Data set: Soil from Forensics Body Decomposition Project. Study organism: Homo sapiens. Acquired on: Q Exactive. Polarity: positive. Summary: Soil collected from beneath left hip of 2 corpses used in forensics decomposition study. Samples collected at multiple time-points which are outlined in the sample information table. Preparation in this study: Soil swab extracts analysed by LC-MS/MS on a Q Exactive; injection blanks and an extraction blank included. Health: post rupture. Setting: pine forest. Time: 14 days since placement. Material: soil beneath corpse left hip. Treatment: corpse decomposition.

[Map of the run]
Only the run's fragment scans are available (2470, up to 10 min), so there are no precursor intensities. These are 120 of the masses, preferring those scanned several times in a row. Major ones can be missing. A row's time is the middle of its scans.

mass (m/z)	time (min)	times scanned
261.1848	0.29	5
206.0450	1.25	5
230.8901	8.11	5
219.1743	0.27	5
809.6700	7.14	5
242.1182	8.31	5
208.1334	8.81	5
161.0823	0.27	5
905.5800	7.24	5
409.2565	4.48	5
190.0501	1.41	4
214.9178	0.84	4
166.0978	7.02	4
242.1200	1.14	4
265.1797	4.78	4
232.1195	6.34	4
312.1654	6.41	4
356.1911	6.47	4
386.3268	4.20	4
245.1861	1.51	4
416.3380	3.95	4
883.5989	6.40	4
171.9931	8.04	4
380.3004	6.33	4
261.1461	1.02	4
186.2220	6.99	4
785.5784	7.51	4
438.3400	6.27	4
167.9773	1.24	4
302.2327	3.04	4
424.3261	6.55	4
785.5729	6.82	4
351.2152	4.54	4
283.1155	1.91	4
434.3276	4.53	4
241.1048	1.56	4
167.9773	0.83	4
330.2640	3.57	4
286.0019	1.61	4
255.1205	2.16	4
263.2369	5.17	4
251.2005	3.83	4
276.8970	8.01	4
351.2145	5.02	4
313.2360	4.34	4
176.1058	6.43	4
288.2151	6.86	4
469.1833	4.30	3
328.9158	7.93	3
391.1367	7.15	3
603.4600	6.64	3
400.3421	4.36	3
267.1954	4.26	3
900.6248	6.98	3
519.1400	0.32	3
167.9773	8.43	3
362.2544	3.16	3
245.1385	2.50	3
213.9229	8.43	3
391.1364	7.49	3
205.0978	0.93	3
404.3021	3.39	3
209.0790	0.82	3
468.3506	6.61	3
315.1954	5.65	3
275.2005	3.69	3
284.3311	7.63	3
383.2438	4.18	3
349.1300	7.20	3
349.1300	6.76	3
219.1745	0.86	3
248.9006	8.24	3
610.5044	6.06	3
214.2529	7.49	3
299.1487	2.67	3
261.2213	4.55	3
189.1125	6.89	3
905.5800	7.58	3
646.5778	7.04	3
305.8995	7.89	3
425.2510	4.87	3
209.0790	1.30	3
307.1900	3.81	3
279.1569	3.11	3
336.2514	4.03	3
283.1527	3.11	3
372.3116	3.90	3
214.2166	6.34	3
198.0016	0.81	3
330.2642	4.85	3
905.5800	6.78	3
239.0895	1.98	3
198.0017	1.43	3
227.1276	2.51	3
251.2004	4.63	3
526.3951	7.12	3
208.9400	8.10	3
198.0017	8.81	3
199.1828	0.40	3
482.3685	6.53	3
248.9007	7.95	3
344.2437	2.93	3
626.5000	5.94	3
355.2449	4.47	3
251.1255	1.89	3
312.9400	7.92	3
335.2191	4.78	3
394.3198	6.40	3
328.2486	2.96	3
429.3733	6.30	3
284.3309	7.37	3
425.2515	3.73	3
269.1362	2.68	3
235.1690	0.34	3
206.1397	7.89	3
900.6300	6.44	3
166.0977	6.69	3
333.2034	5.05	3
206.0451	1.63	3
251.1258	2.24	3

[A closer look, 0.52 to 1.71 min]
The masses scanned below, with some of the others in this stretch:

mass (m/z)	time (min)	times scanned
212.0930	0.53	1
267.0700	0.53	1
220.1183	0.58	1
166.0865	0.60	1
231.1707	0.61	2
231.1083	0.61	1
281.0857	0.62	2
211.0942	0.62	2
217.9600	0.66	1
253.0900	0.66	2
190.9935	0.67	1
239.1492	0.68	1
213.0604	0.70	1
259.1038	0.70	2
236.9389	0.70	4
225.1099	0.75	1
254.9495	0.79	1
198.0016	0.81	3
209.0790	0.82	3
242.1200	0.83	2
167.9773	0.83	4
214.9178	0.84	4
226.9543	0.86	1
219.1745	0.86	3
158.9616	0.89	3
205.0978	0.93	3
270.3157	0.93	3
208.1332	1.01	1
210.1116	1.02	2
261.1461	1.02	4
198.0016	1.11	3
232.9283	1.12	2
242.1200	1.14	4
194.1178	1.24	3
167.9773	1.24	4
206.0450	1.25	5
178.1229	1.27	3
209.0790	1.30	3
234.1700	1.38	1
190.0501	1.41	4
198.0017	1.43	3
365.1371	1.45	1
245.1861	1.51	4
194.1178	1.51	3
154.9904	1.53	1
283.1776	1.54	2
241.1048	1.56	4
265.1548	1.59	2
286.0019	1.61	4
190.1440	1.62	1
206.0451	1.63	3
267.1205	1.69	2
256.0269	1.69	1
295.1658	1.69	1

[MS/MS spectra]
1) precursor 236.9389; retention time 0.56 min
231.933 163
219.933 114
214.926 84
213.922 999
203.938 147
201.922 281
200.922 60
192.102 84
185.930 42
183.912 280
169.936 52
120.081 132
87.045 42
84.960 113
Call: Likely inorganic or metal-containing ion.

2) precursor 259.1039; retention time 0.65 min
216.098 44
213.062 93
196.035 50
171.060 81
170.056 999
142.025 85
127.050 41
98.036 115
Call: Formula candidates: C9H15N4O5+, score 0.51. Top candidate: [M+H]+ of C9H14N4O5. Under C9H15N4O5+: fragment formulas: 216.098 C8H14N3O4+, 213.062 C7H9N4O4+, 196.035 C7H6N3O4+, 170.056 C6H8N3O3+, 142.025 C4H4N3O3+, 127.050 C5H7N2O2+.

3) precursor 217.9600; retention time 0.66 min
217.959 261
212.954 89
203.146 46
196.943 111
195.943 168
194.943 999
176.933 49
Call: Likely inorganic or metal-containing ion.

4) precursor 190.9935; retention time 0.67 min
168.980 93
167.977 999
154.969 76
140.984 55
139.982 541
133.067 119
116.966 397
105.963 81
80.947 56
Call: Likely inorganic or metal-containing ion.

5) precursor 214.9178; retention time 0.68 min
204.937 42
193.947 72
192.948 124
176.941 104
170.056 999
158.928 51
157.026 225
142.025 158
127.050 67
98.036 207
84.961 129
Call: Likely inorganic or metal-containing ion. This scan alone may not settle the call.

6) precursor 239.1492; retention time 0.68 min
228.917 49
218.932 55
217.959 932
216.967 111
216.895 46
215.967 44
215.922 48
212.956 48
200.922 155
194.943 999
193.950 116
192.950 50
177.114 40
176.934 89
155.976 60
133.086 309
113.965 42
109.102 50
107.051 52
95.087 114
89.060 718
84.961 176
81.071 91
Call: Composition C10H23O6+; not identified further. Much of the strong signal is not assigned to this ion.

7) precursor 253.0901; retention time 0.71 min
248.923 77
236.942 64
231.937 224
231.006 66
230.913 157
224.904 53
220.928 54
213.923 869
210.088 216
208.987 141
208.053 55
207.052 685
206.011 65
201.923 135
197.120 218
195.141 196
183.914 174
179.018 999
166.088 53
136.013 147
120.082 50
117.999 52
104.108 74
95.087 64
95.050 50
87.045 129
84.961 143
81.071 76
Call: Fragments with one fitting formula: 87.045 C4H7O2+.

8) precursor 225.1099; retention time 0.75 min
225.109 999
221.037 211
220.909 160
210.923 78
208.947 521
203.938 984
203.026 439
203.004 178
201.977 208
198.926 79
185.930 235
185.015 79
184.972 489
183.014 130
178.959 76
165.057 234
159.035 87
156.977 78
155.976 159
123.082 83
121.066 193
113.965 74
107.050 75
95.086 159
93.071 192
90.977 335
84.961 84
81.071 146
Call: Likely formula C10H18O4 ([M+Na]+, ion C10H18NaO4+). Much of the strong signal is not assigned to this ion.

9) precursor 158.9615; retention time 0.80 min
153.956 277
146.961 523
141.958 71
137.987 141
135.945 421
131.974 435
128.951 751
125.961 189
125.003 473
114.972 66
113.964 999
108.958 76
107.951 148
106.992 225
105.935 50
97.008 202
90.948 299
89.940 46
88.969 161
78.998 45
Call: Likely salt cluster ion.

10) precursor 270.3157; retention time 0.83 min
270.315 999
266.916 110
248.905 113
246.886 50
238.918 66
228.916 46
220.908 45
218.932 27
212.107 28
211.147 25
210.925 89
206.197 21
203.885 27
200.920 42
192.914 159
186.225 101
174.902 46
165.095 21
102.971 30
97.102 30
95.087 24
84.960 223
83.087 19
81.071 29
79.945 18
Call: Ion formula probably C18H40N+. The call may need more than this one scan.

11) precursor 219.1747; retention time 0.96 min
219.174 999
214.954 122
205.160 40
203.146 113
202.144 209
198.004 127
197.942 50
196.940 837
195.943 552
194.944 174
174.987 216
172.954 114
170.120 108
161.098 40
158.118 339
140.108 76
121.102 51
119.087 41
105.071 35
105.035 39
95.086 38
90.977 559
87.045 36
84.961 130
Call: Ion formula probably C15H23O+. The call may need more than this one scan. Much of the strong signal is not assigned to this ion.

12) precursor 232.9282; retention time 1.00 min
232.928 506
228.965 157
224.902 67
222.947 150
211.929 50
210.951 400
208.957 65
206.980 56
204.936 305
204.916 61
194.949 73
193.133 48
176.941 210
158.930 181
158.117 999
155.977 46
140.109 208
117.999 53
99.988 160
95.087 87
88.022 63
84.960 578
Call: Likely inorganic or metal-containing ion.

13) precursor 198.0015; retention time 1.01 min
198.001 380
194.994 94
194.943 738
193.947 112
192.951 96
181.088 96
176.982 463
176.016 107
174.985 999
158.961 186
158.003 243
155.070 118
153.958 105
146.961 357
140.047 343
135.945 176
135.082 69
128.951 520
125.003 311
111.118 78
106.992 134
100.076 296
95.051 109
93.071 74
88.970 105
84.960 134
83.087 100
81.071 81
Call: Likely calcium adduct ion: CaC7H10O2S+.

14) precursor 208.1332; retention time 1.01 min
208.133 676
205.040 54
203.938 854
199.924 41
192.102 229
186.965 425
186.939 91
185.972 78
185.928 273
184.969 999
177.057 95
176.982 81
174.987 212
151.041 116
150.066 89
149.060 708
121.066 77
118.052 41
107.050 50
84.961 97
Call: Ion formula probably C12H18NO2+. Much of the strong signal is not assigned to this ion.

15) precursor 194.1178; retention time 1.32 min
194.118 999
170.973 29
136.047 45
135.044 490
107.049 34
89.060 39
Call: Composition C11H16NO2+; not identified further.
Peak formulas, by exact mass: 107.049: C7H7O+ (C4H9NO lost); 135.044: C8H7O2+ (C3H9N lost); 194.118: precursor

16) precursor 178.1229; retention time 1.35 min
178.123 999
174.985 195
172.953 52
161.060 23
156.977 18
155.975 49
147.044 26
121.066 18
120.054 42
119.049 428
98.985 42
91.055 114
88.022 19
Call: Composition C11H16NO+; not identified further.
Peak formulas, by exact mass: 91.055: C7H7+ (C4H9NO lost); 119.049: C8H7O+ (C3H9N lost); 178.123: precursor

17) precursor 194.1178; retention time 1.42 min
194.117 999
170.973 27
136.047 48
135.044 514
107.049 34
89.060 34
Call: Composition C11H16NO2+; not identified further.
Peak formulas, by exact mass: 107.049: C7H7O+ (C4H9NO lost); 135.044: C8H7O2+ (C3H9N lost); 194.117: precursor

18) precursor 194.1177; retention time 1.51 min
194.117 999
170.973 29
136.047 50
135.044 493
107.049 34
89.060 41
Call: Composition C11H16NO2+; not identified further.
Peak formulas, by exact mass: 107.049: C7H7O+ (C4H9NO lost); 135.044: C8H7O2+ (C3H9N lost); 194.117: precursor

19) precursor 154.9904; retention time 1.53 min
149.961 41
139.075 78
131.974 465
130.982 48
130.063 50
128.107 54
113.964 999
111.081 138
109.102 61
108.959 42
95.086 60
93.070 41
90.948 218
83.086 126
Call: Likely iron adduct ion: FeC4H7N2O+.

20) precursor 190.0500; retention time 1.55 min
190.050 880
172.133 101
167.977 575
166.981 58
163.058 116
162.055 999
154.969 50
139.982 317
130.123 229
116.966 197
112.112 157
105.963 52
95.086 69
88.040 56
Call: [M+H]+ of C10H7NO3, probably Kynurenic acid, O=C(O)c1cc(=O)c2ccccc2[nH]1.

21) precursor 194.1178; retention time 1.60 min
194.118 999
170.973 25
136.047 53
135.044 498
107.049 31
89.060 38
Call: Composition C11H16NO2+; not identified further.
Peak formulas, by exact mass: 107.049: C7H7O+ (C4H9NO lost); 135.044: C8H7O2+ (C3H9N lost); 194.118: precursor

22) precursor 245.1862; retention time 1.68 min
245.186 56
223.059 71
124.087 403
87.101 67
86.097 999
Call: [M+H]+ of C12H24N2O3; a weak lead is Leucylleucine, CC(C)CC(N)C(=O)NC(CC(C)C)C(=O)O or something close to it.
Peak formulas, by exact mass: 86.097: C5H12N+; 245.186: precursor

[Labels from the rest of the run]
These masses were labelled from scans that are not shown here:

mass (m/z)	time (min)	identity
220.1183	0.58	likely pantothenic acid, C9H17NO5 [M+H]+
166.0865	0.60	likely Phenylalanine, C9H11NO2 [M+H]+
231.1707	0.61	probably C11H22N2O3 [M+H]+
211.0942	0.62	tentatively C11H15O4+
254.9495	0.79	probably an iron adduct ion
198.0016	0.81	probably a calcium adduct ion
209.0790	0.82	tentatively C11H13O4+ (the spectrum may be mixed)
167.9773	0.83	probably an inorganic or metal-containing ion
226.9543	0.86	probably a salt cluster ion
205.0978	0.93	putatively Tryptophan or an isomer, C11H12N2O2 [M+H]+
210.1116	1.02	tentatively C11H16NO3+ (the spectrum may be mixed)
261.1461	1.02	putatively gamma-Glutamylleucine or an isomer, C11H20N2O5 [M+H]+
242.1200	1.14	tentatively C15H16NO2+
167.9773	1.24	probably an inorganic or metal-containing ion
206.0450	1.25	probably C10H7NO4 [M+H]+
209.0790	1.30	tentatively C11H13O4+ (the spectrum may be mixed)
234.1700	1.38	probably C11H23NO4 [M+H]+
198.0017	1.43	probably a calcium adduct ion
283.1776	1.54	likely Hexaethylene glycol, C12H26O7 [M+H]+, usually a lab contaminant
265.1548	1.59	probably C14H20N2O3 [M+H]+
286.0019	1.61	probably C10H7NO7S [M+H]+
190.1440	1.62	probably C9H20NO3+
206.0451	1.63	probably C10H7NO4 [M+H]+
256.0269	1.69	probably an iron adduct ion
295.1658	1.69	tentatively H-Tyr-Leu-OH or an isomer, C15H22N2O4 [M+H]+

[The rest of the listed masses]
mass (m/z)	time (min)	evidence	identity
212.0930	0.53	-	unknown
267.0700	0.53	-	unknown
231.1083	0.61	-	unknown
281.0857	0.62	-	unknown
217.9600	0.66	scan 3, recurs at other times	probably an inorganic or metal-containing ion (perhaps background, or a peak's tail)
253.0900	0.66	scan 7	unknown
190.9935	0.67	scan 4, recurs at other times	probably an inorganic or metal-containing ion (perhaps background, or a peak's tail)
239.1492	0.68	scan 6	probably C10H23O6+ (the spectrum may be mixed)
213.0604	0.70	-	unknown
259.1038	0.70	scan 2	unknown
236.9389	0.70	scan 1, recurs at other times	probably an inorganic or metal-containing ion (perhaps background, or a peak's tail)
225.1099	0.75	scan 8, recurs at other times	probably C10H18O4 [M+Na]+ (the spectrum may be mixed) (perhaps background, or a peak's tail)
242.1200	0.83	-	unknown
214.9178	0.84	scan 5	probably an inorganic or metal-containing ion
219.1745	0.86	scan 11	tentatively C15H23O+ (the spectrum may be mixed)
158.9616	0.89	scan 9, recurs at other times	probably a salt cluster ion (perhaps background, or a peak's tail)
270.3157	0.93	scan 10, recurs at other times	tentatively C18H40N+ (perhaps background, or a peak's tail)
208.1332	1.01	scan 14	tentatively C12H18NO2+ (the spectrum may be mixed)
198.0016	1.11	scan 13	probably a calcium adduct ion
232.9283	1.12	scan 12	probably an inorganic or metal-containing ion
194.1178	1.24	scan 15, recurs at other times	C11H16NO2+ (perhaps background, or a peak's tail)
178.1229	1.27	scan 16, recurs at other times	C11H16NO+ (perhaps background, or a peak's tail)
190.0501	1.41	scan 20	likely Kynurenic acid, C10H7NO3 [M+H]+
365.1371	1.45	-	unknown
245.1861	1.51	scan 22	tentatively Leucylleucine or an isomer, C12H24N2O3 [M+H]+
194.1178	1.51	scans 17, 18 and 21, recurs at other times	C11H16NO2+ (perhaps background, or a peak's tail)
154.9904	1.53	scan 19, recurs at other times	probably an iron adduct ion (perhaps background, or a peak's tail)
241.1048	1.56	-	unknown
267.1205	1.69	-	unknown